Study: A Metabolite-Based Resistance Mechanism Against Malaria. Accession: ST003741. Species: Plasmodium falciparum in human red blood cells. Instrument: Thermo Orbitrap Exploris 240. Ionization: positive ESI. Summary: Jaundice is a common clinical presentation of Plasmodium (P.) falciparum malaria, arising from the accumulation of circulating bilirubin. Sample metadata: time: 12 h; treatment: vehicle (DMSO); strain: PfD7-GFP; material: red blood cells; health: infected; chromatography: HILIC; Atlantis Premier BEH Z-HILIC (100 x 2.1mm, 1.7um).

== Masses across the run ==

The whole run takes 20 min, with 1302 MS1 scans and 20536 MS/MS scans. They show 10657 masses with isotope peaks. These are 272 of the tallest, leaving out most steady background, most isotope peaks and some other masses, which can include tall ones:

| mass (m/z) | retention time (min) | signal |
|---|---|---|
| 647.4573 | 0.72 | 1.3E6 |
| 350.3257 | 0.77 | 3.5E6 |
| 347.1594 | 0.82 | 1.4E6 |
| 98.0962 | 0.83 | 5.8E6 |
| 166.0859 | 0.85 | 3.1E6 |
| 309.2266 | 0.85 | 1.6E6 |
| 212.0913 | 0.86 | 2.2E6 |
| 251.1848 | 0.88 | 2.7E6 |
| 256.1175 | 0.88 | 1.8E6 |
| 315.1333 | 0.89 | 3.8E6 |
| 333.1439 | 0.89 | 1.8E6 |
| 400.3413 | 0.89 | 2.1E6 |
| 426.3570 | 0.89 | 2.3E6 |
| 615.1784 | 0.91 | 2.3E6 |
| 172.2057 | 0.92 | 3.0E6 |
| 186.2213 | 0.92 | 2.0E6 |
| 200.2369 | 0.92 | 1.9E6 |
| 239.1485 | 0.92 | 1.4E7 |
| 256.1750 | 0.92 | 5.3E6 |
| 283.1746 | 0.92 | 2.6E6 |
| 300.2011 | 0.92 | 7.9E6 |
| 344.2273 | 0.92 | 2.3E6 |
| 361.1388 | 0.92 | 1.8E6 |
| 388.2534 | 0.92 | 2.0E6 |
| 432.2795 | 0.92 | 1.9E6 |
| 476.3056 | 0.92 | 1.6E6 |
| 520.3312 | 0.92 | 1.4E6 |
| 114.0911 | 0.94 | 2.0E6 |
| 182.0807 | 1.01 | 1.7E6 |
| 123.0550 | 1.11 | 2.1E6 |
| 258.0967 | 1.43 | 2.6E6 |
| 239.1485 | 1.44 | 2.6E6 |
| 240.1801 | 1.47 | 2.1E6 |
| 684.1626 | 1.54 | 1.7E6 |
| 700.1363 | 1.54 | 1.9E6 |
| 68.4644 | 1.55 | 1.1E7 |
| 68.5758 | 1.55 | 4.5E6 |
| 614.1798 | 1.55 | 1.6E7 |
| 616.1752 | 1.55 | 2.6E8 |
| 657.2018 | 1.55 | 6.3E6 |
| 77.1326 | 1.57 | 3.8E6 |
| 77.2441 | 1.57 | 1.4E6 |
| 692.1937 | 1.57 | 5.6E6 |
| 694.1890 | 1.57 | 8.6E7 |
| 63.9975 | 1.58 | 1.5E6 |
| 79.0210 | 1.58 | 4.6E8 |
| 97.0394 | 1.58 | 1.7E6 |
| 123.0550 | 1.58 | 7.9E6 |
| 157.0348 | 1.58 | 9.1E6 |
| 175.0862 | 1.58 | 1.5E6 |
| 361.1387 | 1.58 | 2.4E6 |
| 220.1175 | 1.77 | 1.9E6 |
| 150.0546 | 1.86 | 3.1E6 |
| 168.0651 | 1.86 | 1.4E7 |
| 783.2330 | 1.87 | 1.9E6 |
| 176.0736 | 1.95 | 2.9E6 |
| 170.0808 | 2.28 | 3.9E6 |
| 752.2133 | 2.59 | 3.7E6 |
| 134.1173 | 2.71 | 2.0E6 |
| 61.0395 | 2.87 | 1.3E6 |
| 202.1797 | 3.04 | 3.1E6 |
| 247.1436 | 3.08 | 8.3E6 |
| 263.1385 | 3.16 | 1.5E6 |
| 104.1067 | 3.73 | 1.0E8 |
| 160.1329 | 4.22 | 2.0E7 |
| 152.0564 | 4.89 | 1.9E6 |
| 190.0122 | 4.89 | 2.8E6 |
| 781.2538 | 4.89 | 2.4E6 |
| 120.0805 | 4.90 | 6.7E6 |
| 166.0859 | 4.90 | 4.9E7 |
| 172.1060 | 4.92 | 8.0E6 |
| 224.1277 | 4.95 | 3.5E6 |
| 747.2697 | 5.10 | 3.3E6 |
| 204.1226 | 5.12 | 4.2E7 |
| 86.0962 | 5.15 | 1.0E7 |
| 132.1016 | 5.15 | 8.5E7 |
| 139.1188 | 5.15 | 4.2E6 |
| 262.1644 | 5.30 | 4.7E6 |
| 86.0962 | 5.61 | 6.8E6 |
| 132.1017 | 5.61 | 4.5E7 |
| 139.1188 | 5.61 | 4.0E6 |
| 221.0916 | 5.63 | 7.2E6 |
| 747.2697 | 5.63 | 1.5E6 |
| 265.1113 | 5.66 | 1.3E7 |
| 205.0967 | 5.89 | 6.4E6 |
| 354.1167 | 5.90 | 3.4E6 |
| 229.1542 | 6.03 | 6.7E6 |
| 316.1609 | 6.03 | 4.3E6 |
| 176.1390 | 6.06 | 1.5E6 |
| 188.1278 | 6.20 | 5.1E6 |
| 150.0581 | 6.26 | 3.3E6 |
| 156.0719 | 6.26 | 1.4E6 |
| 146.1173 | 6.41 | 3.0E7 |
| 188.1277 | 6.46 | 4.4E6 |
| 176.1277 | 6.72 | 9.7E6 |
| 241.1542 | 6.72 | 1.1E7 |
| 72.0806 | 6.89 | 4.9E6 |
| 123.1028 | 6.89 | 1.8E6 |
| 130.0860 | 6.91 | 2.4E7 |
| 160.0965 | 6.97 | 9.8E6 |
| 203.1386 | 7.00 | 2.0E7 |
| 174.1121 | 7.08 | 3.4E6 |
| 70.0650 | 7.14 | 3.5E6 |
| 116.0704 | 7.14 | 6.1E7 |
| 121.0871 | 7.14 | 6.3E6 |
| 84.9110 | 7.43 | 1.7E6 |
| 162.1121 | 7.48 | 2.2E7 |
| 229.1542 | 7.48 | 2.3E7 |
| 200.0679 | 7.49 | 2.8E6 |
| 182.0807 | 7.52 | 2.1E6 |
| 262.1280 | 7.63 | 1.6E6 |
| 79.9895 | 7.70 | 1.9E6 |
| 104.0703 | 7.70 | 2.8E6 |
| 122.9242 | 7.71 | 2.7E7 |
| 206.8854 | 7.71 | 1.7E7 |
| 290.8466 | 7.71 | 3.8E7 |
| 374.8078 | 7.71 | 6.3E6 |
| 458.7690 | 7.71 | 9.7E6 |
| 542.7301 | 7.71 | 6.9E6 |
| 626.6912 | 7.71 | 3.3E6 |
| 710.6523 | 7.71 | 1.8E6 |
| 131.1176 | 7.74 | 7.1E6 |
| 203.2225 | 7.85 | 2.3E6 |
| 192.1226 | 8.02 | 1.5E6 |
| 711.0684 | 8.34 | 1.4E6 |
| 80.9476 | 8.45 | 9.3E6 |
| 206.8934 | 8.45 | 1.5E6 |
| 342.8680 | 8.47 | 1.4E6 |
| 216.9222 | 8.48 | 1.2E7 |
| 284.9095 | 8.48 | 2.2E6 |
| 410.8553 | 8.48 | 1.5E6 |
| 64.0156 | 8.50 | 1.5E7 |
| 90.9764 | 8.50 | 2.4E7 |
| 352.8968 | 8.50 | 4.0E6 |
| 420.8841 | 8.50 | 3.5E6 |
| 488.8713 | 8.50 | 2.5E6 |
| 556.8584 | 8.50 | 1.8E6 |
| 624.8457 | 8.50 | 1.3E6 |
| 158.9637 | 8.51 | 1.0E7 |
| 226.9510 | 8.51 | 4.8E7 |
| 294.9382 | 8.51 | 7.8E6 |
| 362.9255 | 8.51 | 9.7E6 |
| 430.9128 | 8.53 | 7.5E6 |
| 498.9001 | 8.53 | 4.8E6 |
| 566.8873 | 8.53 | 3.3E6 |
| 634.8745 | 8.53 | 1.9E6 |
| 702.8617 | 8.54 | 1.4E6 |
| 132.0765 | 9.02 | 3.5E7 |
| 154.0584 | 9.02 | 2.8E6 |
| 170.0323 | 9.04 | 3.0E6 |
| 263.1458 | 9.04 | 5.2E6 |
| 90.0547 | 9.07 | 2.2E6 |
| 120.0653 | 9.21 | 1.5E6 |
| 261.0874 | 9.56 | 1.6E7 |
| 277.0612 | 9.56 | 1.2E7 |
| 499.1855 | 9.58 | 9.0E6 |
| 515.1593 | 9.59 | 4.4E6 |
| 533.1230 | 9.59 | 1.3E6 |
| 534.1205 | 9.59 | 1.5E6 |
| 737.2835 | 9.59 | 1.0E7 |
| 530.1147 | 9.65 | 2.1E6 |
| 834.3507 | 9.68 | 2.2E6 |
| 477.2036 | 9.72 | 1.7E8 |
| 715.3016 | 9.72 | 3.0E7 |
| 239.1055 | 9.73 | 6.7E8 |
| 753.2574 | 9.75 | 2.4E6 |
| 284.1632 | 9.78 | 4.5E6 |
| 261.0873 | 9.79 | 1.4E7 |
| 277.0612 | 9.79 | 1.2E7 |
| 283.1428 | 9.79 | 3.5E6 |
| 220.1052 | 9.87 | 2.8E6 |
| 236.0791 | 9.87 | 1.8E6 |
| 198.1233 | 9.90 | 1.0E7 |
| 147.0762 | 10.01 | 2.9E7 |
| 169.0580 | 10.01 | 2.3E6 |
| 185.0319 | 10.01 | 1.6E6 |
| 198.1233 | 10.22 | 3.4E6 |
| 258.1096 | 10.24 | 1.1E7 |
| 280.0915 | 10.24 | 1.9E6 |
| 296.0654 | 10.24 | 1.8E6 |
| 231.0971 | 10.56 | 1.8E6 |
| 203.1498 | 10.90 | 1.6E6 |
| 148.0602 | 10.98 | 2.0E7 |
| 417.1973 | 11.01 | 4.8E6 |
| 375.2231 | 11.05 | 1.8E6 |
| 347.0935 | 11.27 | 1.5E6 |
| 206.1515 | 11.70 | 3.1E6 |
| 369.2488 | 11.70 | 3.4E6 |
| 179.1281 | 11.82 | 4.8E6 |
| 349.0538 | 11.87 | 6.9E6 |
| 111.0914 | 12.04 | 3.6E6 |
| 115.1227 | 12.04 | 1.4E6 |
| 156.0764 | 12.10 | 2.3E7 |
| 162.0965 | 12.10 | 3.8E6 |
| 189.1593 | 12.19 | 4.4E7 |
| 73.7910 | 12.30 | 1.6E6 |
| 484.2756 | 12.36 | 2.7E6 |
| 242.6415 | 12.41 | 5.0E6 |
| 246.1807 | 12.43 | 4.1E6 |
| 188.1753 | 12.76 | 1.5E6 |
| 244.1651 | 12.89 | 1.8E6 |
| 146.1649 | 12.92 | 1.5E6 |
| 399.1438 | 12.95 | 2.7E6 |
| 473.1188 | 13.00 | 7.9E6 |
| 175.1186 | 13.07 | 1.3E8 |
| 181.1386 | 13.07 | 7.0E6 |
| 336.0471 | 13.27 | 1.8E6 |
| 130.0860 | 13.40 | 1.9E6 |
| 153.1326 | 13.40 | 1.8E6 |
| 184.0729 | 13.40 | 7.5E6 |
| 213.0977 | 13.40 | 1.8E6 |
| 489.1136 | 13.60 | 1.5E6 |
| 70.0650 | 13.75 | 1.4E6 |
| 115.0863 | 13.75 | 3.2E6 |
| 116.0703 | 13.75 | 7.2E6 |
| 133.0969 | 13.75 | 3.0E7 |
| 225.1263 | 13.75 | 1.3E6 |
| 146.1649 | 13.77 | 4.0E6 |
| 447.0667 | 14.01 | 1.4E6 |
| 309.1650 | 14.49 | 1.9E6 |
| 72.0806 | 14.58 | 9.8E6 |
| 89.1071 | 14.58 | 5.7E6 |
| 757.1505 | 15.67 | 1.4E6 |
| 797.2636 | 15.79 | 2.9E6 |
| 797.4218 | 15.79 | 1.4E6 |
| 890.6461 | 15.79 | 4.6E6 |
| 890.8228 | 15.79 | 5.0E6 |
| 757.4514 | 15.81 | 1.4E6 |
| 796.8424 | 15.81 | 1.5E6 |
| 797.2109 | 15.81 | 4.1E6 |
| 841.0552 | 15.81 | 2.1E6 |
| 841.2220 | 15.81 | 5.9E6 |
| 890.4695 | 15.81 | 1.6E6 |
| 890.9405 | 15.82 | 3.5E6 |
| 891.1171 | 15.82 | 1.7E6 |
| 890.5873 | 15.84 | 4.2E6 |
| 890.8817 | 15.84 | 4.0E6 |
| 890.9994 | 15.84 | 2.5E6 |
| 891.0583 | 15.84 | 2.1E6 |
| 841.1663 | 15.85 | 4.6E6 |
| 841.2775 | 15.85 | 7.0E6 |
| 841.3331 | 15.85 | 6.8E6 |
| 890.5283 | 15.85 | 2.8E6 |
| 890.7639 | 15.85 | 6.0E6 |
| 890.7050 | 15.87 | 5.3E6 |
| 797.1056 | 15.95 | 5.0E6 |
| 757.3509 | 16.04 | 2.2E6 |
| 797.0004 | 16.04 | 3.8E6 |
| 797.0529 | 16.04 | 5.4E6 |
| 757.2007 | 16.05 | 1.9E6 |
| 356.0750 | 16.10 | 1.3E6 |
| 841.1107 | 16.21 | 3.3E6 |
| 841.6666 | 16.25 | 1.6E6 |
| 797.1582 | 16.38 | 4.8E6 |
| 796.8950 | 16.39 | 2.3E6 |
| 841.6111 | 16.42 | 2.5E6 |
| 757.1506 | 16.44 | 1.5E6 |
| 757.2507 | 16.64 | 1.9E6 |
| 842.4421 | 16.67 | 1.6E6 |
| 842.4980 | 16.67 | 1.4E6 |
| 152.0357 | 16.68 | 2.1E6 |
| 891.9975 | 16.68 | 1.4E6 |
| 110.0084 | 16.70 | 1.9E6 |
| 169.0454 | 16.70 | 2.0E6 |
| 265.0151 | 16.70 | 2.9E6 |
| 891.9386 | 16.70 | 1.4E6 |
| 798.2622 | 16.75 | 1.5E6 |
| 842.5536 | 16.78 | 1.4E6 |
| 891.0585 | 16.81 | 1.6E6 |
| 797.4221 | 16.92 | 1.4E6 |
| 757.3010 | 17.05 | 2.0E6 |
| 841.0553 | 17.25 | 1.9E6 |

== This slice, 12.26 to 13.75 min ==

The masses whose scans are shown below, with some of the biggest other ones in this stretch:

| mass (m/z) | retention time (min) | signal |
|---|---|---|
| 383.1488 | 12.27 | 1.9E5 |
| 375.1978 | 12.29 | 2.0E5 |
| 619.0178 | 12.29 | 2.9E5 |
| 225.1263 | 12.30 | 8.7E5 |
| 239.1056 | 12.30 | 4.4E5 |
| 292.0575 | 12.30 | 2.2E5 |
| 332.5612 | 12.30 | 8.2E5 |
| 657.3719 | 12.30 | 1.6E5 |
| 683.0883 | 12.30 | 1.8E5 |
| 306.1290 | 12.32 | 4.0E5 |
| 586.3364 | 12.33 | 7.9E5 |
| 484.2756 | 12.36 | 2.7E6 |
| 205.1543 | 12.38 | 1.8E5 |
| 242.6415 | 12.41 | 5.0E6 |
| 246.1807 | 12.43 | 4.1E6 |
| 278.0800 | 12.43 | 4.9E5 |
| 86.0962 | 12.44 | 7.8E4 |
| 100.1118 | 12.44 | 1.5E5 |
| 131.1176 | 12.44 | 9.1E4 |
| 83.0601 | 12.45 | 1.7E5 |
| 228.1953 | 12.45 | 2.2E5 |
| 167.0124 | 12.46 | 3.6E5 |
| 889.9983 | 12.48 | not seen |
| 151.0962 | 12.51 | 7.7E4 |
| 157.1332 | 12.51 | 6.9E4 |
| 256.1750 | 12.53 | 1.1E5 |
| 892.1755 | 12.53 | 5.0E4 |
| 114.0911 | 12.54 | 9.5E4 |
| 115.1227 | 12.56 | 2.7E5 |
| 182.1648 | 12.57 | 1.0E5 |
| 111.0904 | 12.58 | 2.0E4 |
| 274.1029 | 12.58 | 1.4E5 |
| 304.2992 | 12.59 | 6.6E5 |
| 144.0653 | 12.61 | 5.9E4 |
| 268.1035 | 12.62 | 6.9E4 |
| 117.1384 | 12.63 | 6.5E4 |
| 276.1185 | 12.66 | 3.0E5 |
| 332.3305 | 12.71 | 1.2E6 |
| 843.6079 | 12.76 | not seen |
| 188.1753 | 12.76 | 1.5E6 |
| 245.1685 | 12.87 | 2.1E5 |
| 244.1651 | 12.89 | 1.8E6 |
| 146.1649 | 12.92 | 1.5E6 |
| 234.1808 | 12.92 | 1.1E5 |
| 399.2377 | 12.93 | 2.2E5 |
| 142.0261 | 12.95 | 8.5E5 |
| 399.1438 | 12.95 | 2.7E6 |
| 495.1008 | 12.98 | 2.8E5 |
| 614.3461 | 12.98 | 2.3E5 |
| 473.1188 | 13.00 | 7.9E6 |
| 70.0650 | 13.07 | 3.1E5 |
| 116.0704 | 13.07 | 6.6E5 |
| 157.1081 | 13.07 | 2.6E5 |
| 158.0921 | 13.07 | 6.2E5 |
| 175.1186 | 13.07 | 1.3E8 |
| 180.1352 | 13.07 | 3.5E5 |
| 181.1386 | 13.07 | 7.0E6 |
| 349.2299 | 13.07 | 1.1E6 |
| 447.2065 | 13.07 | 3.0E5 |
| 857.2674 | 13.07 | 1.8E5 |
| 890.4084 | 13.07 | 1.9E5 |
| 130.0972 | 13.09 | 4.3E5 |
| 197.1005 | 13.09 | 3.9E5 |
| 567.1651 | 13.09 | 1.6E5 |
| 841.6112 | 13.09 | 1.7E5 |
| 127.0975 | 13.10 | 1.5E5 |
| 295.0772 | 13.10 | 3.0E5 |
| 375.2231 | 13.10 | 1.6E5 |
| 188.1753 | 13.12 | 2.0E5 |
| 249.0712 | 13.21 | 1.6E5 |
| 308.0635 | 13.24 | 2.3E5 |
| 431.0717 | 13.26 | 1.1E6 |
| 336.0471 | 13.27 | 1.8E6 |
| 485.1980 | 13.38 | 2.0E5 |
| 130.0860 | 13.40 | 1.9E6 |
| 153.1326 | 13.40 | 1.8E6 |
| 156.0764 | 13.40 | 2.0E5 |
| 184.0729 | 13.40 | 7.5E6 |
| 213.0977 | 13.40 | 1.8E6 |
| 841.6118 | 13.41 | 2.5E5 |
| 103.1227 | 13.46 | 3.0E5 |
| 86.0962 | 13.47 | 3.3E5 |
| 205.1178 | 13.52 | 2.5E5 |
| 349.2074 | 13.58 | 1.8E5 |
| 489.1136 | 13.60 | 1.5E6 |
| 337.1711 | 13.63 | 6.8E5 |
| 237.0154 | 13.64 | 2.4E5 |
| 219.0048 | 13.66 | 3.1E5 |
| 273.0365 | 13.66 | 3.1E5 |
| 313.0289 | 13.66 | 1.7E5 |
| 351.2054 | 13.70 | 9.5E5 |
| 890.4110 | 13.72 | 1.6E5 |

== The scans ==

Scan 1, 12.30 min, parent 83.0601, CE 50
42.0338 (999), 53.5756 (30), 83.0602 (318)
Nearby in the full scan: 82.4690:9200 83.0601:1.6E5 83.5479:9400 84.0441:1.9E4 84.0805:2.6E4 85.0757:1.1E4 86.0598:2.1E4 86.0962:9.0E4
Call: Ion formula C4H7N2+; adduct and structure open. A better scan would help confirm this. Estimated probability 0.98.
Peak assignments: 83.0602 precursor; 42.0338 C2H4N+ (C2H3N lost)

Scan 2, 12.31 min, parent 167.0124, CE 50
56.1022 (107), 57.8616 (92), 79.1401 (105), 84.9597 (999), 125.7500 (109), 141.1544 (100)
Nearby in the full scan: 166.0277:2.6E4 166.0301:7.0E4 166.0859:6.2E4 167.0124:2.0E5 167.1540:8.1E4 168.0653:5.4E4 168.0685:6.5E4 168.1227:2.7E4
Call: Reads as calcium adduct ion (CaC5H7N2O2+). A better scan would help confirm this. Estimated probability 0.74.

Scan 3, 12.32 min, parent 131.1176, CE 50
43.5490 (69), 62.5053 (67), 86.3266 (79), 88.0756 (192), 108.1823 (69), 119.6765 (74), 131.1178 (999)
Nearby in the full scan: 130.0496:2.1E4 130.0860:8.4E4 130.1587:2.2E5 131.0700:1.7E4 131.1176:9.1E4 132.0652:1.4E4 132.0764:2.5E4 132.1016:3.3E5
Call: Ion formula C6H15N2O+; adduct and structure open. A better scan would help confirm this.

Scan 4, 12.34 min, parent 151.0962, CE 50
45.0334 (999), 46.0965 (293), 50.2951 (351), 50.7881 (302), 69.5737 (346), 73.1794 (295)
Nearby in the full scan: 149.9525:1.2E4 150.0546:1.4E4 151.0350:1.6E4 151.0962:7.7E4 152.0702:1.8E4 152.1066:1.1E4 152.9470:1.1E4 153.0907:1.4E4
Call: Ion formula C6H15O4+; adduct and structure open. A better scan would help confirm this. Some main peaks are unassigned, so the spectrum may be mixed.

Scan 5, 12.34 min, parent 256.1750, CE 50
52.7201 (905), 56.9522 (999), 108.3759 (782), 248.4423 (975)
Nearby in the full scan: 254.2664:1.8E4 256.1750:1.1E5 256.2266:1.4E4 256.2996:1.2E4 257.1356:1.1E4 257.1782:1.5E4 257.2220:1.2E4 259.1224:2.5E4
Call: Tentative composition C10H26NO6+. Another ion of the same compound would help confirm this. Some main peaks are unassigned, so the spectrum may be mixed.

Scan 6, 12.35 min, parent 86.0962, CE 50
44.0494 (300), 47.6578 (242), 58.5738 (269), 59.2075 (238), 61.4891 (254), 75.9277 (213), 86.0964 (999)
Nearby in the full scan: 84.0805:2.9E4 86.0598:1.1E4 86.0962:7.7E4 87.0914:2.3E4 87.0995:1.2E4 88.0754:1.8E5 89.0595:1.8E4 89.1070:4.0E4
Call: Ion formula C5H12N+; adduct and structure open. A better scan would help confirm this.

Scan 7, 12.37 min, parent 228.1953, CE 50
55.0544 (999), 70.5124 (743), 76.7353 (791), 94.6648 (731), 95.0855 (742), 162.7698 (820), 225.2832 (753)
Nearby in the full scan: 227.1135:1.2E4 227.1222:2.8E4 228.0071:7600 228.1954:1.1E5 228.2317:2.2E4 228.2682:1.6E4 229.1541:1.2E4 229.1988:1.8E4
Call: Ion formula C13H26NO2+; adduct and structure open. Some main peaks are unassigned, so the spectrum may be mixed.

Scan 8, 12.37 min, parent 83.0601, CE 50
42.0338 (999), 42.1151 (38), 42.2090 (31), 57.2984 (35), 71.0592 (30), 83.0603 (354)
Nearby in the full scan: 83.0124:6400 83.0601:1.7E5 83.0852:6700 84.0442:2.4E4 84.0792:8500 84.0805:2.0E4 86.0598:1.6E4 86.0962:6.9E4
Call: Ion formula C4H7N2+; adduct and structure open. A better scan would help confirm this. Estimated probability 0.98.
Peak assignments: 83.0603 precursor; 42.0338 C2H4N+ (C2H3N lost)

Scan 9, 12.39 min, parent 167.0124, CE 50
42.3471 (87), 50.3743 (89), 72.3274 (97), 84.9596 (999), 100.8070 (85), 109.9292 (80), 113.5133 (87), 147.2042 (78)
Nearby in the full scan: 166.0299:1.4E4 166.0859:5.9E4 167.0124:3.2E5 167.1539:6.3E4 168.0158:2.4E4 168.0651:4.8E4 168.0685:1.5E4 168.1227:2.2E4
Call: Reads as inorganic or metal-containing ion. A better scan would help confirm this. Estimated probability 0.78.

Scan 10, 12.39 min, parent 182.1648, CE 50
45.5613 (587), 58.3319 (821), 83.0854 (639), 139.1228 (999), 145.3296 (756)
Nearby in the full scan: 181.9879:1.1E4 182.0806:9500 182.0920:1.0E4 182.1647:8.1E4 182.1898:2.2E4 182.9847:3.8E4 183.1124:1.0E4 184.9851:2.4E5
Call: Tentative composition C10H20N3+. A better scan would help confirm this. Some main peaks are unassigned, so the spectrum may be mixed.

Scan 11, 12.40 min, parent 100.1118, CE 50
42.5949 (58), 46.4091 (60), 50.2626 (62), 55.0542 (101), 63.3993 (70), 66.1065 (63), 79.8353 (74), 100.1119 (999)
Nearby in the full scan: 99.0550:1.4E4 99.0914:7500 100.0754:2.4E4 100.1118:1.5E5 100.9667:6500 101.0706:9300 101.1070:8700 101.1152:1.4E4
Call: Ion formula C6H14N+; adduct and structure open. A better scan would help confirm this.

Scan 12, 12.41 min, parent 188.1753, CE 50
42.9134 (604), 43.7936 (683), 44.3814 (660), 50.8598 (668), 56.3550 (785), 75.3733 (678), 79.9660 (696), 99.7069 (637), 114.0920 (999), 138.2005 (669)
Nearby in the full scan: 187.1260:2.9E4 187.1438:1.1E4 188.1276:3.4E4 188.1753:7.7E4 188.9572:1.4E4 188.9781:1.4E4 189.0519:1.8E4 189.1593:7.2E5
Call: Ion formula C9H22N3O+; adduct and structure open. A better scan would help confirm this. Some main peaks are unassigned, so the spectrum may be mixed.

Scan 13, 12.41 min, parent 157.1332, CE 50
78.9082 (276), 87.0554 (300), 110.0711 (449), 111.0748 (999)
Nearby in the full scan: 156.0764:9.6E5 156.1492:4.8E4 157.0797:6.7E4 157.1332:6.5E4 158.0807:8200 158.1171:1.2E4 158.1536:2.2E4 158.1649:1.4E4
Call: Ion formula C8H17N2O+; adduct and structure open. A better scan would help confirm this. Some main peaks are unassigned, so the spectrum may be mixed. The spectrum may be mixed.

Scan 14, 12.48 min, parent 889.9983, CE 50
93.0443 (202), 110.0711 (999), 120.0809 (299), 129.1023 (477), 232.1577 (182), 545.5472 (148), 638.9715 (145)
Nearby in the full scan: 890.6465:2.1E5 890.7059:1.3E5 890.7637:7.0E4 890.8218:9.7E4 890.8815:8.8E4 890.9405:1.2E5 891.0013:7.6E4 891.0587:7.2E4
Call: Small ions: 129.1023 C6H13N2O+, 120.0809 C8H10N+, 110.0711 C5H8N3+, 93.0443 C5H5N2+. Often a marker: 120.0809 (phenylalanine immonium), 110.0711 (histidine immonium); isomers are possible. Formula: undetermined. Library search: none.

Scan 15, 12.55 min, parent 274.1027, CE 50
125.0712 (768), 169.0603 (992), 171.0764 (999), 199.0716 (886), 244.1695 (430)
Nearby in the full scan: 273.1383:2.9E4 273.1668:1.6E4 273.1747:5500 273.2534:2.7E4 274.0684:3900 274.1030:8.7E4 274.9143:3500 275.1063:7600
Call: C10H16N3O6+; most likely C10H15N3O6 as [M+H]+. No structure assigned. Estimated probability 0.70.
Peak assignments: 199.0716 C8H11N2O4+ (C2H5NO2 lost); 171.0764 C7H11N2O3+; 169.0603 C7H9N2O3+; 125.0712 C6H9N2O+

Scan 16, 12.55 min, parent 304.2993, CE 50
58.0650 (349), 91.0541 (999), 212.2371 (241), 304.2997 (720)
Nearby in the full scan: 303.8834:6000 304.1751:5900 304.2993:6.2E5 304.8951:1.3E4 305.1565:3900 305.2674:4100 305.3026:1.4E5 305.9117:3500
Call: Benzododecinium, CCCCCCCCCCCC[N+](C)(C)Cc1ccccc1 or a close isomer (C21H38N, [M]+). Estimated probability 0.97. Likely class: Benzene and substituted derivatives.
Peak assignments: 304.2997 precursor; 212.2371 C14H30N+ (C7H8 lost); 91.0541 C7H7+; 58.0650 C3H8N+

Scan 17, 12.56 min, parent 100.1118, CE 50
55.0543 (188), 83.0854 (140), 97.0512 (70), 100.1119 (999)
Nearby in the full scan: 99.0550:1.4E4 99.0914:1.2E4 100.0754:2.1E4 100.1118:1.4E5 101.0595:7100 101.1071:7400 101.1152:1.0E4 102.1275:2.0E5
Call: Ion formula C6H14N+; adduct and structure open. Estimated probability 1.00.
Peak assignments: 100.1119 precursor; 83.0854 C6H11+ (NH3 lost); 55.0543 C4H7+ (C2H7N lost)

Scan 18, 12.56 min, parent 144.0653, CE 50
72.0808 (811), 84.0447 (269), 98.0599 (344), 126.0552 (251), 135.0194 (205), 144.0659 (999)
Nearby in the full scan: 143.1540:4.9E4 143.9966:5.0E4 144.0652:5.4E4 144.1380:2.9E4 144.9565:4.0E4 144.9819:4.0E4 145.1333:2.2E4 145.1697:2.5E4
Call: C6H10NO3+; most likely C6H9NO3 as [M+H]+. No structure assigned. Estimated probability 0.92.
Peak assignments: 144.0659 precursor; 126.0552 C6H8NO2+ (H2O lost); 98.0599 C5H8NO+ (CH2O2 lost); 84.0447 C4H6NO+ (C2H4O2 lost); 72.0808 C4H10N+ (C2O3 lost)
Candidates for C6H9NO3 [M+H]+, with the chance of each: 5,6-dimethylmorpholine-2,3-dione, CC1NC(=O)C(=O)OC1C 0.15; 4-propan-2-yl-1,3-oxazolidine-2,5-dione, CC(C)C1NC(=O)OC1=O 0.05; Trimethadione, CN1C(=O)OC(C)(C)C1=O 0.03; something else 0.77

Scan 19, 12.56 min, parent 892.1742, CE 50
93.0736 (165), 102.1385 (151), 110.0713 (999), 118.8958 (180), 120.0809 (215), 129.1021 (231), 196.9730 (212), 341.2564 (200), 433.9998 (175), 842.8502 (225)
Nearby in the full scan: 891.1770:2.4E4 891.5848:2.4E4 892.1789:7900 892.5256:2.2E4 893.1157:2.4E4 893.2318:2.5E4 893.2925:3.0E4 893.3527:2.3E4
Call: Small ions: 129.1021 C6H13N2O+, 120.0809 C8H10N+, 110.0713 C5H8N3+. Often a marker: 120.0809 (phenylalanine immonium), 110.0713 (histidine immonium); isomers are possible. Formula: undetermined. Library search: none. The spectrum may be mixed.

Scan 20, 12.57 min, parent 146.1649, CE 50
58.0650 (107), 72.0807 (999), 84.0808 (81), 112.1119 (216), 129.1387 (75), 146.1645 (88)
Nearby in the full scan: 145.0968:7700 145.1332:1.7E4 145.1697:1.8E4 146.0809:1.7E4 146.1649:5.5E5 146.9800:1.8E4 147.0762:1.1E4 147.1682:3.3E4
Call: [M+H]+ of spermidine (C7H19N3); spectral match. C(N)CCCNCCCN. (Organonitrogen compounds).
Peak assignments: 146.1645 precursor; 129.1387 C7H17N2+ (NH3 lost); 72.0807 C4H10N+ (*CCCCN); 58.0650 C3H8N+ (C4H12N2 lost)

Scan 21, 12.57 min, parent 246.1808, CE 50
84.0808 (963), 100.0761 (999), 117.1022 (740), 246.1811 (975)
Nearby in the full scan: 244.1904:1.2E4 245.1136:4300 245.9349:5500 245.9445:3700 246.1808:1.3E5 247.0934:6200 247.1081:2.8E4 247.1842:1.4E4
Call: Ion formula C11H24N3O3+; adduct and structure open. Estimated probability 0.97. Likely class: Carboxylic acids and derivatives.
Peak assignments: 246.1811 precursor; 117.1022 C5H13N2O+; 100.0761 C5H10NO+; 84.0808 C5H10N+

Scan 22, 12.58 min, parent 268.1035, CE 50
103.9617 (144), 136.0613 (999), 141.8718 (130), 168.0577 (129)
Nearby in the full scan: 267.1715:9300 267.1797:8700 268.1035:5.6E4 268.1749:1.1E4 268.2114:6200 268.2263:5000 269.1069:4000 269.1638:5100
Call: Ion formula C10H14N5O4+; adduct and structure open. Estimated probability 0.93.
Peak assignments: 136.0613 C5H6N5+
Candidates for C10H13N5O4 [M+H]+, with the chance of each: 2-(hydroxymethyl)-5-(2-imino-1H-purin-9-yl)oxolane-3,4-diol, N=c1nc2c(c[nH]1)ncn2C1OC(CO)C(O)C1O 0.15; Adenosine, Nc1ncnc2c1ncn2C1OC(CO)C(O)C1O 0.06; 2-(6-aminopurin-9-yl)oxane-3,4,5-triol, Nc1ncnc2c1ncn2C1OCC(O)C(O)C1O 0.05; something else 0.74

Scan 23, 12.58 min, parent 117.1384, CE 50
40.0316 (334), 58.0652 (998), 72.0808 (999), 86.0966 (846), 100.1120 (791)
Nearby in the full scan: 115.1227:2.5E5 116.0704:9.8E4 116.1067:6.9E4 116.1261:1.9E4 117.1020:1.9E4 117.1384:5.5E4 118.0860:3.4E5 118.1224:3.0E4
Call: C6H17N2+; most likely C6H16N2 as [M+H]+. No structure assigned. Estimated probability 0.73. Likely class: Organonitrogen compounds.
Peak assignments: 100.1120 C6H14N+ (NH3 lost); 86.0966 C5H12N+ (CH5N lost); 72.0808 C4H10N+ (C2H7N lost); 58.0652 C3H8N+ (C3H9N lost)

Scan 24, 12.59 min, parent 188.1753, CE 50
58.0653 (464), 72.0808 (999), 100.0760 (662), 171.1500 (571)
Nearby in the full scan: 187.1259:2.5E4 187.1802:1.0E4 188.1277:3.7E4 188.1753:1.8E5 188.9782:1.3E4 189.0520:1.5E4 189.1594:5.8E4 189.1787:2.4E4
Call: C9H22N3O+; most likely C9H21N3O as [M+H]+. No structure assigned. Estimated probability 1.00.
Peak assignments: 171.1500 C9H19N2O+ (NH3 lost); 100.0760 C5H10NO+ (C4H12N2 lost); 72.0808 C4H10N+; 58.0653 C3H8N+
Candidates for C9H21N3O [M+H]+, with the chance of each: N1-Acetylspermidine, CC(=O)NCCCNCCCCN 0.22; N8-Acetylspermidine, CC(=O)NCCCCNCCCN 0.04; something else 0.74

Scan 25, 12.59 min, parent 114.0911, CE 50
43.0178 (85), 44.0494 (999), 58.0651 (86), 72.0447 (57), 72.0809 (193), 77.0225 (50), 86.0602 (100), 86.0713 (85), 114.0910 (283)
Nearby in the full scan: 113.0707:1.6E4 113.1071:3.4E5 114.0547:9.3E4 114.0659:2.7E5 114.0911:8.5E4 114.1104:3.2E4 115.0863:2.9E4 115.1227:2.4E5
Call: Ion formula C6H12NO+; adduct and structure open. Estimated probability 0.97.
Peak assignments: 114.0910 precursor; 86.0602 C4H8NO+ (C2H4 lost); 72.0809 C4H10N+ (C2H2O lost); 72.0447 C3H6NO+ (C3H6 lost); 58.0651 C3H8N+ (C3H4O lost); 44.0494 C2H6N+ (C4H6O lost); 43.0178 C2H3O+ (C4H9N lost)

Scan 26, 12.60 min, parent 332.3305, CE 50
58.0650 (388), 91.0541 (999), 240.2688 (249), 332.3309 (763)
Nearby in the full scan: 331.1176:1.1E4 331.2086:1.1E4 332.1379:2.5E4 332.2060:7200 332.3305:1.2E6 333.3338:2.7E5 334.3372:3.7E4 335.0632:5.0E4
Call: Ion formula C23H42N+; adduct and structure open. Estimated probability 1.00. Likely class: Benzene and substituted derivatives.
Peak assignments: 332.3309 precursor; 240.2688 C16H34N+ (C7H8 lost); 91.0541 C7H7+; 58.0650 C3H8N+

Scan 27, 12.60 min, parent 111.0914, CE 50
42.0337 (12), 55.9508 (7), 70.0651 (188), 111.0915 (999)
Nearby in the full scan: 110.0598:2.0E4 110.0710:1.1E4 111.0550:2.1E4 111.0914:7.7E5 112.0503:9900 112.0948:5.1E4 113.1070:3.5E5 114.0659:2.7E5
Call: Ion formula C6H11N2+; adduct and structure open. Estimated probability 0.99.
Peak assignments: 111.0915 precursor; 70.0651 C4H8N+ (C2H3N lost); 42.0337 C2H4N+ (C4H7N lost)

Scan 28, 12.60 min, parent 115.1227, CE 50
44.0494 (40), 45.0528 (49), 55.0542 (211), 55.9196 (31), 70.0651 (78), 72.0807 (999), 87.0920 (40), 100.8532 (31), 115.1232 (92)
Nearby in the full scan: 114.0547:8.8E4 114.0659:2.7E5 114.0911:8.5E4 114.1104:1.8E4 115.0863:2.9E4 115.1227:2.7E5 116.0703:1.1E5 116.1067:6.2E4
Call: C6H15N2+; most likely C6H14N2 as [M+H]+. No structure assigned. Estimated probability 0.74.
Peak assignments: 115.1232 precursor; 87.0920 C4H11N2+ (C2H4 lost); 72.0807 C4H10N+ (C2H5N lost); 70.0651 C4H8N+ (C2H7N lost); 55.0542 C4H7+ (C2H8N2 lost); 44.0494 C2H6N+ (C4H9N lost)
Candidates for C6H14N2 [M+H]+, with the chance of each: 2,4,5-trimethylimidazolidine, CC1NC(C)C(C)N1 0.05; 2-methyl-1,3-diazepane, CC1NCCCCN1 0.04; N'-ethenylbutane-1,4-diamine, C=CNCCCCN 0.04; 2-(aziridin-1-yl)-2-methylpropan-1-amine, CC(C)(CN)N1CC1 0.03; something else 0.84

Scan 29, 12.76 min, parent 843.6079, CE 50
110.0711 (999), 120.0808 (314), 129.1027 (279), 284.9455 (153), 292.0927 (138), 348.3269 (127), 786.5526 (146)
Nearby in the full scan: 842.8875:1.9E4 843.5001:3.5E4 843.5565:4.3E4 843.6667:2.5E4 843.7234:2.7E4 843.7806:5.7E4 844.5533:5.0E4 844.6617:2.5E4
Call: Small ions: 120.0808 C8H10N+, 110.0711 C5H8N3+. Often a marker: 120.0808 (phenylalanine immonium), 110.0711 (histidine immonium); isomers are possible. Formula: undetermined. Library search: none.

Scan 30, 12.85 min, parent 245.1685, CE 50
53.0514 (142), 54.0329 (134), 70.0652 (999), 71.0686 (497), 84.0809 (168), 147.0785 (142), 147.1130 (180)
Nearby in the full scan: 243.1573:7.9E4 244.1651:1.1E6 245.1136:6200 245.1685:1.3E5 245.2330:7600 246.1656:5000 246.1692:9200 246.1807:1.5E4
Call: C11H22N3O3+; most likely C11H21N3O3 as [M+H]+. No structure assigned. Estimated probability 0.92. Likely class: Carboxylic acids and derivatives. The selected precursor is its M+1 isotope peak.

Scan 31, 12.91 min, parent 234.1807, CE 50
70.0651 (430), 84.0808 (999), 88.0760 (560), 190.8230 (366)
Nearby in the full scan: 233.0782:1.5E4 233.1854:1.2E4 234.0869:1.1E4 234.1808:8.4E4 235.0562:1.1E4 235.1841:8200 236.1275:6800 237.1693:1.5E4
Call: Ion formula C10H24N3O3+; adduct and structure open. Estimated probability 0.97. Likely class: Carboxylic acids and derivatives.
Peak assignments: 88.0760 C4H10NO+; 84.0808 C5H10N+; 70.0651 C4H8N+
Candidates for C10H23N3O3 [M+H]+, with the chance of each: Hypusine, NCCC(O)CNCCCCC(N)C(=O)O 0.44; something else 0.56

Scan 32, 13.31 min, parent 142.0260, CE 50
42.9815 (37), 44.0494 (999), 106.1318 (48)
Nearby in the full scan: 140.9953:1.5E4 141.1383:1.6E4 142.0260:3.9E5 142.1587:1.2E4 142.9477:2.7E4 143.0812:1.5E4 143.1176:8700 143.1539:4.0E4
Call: [M+H]+ of C2H8NO4P; best candidate, uncertain: Ethanolamine phosphate, NCCOP(=O)(O)O. Estimated probability 0.60.
Peak assignments: 44.0494 C2H6N+ (H3PO4 lost)
Candidates for C2H8NO4P [M+H]+, with the chance of each: Ethanolamine phosphate, NCCOP(=O)(O)O 0.60; something else 0.40

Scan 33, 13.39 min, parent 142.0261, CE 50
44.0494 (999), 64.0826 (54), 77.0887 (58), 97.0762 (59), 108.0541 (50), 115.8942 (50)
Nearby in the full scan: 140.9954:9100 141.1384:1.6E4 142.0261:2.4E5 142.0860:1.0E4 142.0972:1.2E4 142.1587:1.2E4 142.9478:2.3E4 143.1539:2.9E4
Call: [M+H]+ of C2H8NO4P; best candidate, uncertain: Ethanolamine phosphate, NCCOP(=O)(O)O. Estimated probability 0.69.
Peak assignments: 44.0494 C2H6N+ (H3PO4 lost)
Candidates for C2H8NO4P [M+H]+, with the chance of each: Ethanolamine phosphate, NCCOP(=O)(O)O 0.69; something else 0.31

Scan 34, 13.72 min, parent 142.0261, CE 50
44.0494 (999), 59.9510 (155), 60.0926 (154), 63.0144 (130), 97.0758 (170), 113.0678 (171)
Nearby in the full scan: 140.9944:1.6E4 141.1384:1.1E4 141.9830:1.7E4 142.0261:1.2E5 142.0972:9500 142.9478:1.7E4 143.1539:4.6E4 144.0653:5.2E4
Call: [M+H]+ of C2H8NO4P; best candidate, uncertain: Ethanolamine phosphate, NCCOP(=O)(O)O. Estimated probability 0.61.
Peak assignments: 44.0494 C2H6N+ (H3PO4 lost)
Candidates for C2H8NO4P [M+H]+, with the chance of each: Ethanolamine phosphate, NCCOP(=O)(O)O 0.61; something else 0.39

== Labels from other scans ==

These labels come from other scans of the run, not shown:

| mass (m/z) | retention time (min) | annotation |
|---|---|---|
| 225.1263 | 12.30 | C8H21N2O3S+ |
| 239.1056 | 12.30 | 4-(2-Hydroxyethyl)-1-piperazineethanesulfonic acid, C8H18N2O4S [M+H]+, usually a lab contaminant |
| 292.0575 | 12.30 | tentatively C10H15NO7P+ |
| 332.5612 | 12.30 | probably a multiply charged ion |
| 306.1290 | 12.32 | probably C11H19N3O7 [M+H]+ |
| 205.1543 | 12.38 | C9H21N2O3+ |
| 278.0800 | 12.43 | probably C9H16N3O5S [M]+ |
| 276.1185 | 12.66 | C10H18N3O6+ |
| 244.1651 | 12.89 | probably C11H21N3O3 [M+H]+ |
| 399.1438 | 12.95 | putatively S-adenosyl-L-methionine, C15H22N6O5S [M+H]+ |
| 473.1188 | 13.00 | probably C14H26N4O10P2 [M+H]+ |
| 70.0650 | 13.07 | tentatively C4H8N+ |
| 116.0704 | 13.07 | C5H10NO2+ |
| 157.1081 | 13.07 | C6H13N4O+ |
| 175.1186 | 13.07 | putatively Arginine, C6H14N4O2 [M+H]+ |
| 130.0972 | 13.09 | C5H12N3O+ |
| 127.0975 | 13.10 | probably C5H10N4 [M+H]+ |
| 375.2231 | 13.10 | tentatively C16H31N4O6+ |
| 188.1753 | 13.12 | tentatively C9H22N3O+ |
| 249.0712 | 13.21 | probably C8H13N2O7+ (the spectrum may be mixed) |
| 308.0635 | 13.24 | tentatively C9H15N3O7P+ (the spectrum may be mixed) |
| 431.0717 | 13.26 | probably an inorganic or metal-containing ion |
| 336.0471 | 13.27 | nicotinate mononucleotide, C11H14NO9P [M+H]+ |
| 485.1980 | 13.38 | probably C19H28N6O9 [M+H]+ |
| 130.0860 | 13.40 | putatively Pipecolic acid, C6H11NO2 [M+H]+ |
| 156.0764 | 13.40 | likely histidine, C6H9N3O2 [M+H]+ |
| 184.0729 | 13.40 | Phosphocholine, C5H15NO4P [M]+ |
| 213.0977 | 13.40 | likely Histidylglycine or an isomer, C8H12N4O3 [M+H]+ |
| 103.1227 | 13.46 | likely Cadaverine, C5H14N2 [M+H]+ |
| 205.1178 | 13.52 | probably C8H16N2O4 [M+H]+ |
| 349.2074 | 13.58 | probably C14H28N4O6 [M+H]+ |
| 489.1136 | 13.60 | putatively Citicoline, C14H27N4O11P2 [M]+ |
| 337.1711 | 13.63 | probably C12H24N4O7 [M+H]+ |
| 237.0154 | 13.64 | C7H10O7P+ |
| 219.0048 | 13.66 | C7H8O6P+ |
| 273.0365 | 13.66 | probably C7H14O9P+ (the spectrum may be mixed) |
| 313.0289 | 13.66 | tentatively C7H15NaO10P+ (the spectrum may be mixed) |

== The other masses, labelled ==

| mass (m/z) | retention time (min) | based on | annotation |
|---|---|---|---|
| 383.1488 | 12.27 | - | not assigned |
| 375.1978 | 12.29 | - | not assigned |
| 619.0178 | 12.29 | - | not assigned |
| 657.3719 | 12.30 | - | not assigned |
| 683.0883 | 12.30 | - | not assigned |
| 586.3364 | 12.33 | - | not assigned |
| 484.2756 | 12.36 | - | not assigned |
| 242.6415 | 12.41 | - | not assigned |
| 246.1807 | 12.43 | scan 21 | C11H24N3O3+ |
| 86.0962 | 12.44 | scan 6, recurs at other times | probably C5H12N+ (perhaps background, or a peak's tail) |
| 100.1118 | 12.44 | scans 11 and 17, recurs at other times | probably C6H14N+ (perhaps background, or a peak's tail) |
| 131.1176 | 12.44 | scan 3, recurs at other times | probably C6H15N2O+ (perhaps background, or a peak's tail) |
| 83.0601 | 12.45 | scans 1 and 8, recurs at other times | probably C4H7N2+ (perhaps background, or a peak's tail) |
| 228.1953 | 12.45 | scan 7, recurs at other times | probably C13H26NO2+ (the spectrum may be mixed) (perhaps background, or a peak's tail) |
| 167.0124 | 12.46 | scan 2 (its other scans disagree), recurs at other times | probably a calcium adduct ion (perhaps background, or a peak's tail) |
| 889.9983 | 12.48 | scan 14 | not assigned |
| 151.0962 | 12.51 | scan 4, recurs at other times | probably C6H15O4+ (the spectrum may be mixed) (perhaps background, or a peak's tail) |
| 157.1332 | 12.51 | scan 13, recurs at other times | probably C8H17N2O+ (the spectrum may be mixed) (perhaps background, or a peak's tail) |
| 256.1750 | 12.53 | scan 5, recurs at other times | tentatively C10H26NO6+ (the spectrum may be mixed) (perhaps background, or a peak's tail) |
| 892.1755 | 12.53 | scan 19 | not assigned |
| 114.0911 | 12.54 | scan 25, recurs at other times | C6H12NO+ (perhaps background, or a peak's tail) |
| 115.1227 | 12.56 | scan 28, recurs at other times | probably C6H14N2 [M+H]+ (perhaps background, or a peak's tail) |
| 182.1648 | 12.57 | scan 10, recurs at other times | tentatively C10H20N3+ (the spectrum may be mixed) (perhaps background, or a peak's tail) |
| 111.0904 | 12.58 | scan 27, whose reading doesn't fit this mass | not assigned |
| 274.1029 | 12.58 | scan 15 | probably C10H15N3O6 [M+H]+ |
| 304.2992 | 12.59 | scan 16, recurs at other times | Benzododecinium or an isomer, C21H38N [M]+, usually a lab contaminant (perhaps background, or a peak's tail) |
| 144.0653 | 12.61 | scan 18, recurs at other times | probably C6H9NO3 [M+H]+ (perhaps background, or a peak's tail) |
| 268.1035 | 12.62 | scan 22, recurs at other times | C10H14N5O4+ (perhaps background, or a peak's tail) |
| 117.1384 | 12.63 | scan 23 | probably C6H16N2 [M+H]+ |
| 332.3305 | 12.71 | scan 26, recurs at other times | C23H42N+ (perhaps background, or a peak's tail) |
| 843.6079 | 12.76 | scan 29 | not assigned |
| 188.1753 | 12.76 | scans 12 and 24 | probably C9H21N3O [M+H]+ |
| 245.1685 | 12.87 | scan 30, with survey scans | probably an isotope peak of 244.1651 |
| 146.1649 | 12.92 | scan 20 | putatively spermidine, C7H19N3 [M+H]+ |
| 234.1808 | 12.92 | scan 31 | C10H24N3O3+ |
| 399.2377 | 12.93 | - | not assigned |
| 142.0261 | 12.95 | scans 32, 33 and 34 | tentatively Ethanolamine phosphate, C2H8NO4P [M+H]+ |
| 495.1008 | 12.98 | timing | probably [M+Na]+ of the molecule that gives 473.1188 (C14H26N4O10P2) |
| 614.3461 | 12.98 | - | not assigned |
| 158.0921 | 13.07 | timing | probably [M+H-NH3]+ of the molecule that gives 175.1186 (putatively Arginine) |
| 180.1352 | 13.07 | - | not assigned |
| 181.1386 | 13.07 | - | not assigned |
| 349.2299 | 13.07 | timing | probably [2M+H]+ of the molecule that gives 175.1186 (putatively Arginine) |
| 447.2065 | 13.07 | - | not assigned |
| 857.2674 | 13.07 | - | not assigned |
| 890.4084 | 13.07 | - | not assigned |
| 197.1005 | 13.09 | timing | probably [M+Na]+ of the molecule that gives 175.1186 (putatively Arginine) |
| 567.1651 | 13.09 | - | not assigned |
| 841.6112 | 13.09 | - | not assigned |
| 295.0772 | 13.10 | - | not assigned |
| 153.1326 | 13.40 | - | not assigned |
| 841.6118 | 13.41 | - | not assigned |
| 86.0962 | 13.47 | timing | probably [M+H-NH3]+ of the molecule that gives 103.1227 (likely Cadaverine) |
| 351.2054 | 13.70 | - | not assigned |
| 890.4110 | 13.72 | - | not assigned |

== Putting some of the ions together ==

- At 13.00 min, 2 masses probably come from one molecule, C14H26N4O10P2: 473.1188 [M+H]+ and 495.1008 [M+Na]+.
- At 13.07 min, 4 masses probably come from one molecule, putatively Arginine (C6H14N4O2): 175.1186 [M+H]+, 197.1005 [M+Na]+, 349.2299 [2M+H]+ and 158.0921 [M+H-NH3]+.
- At 13.46 min, 2 masses probably come from one molecule, likely Cadaverine (C5H14N2): 103.1227 [M+H]+ and 86.0962 [M+H-NH3]+.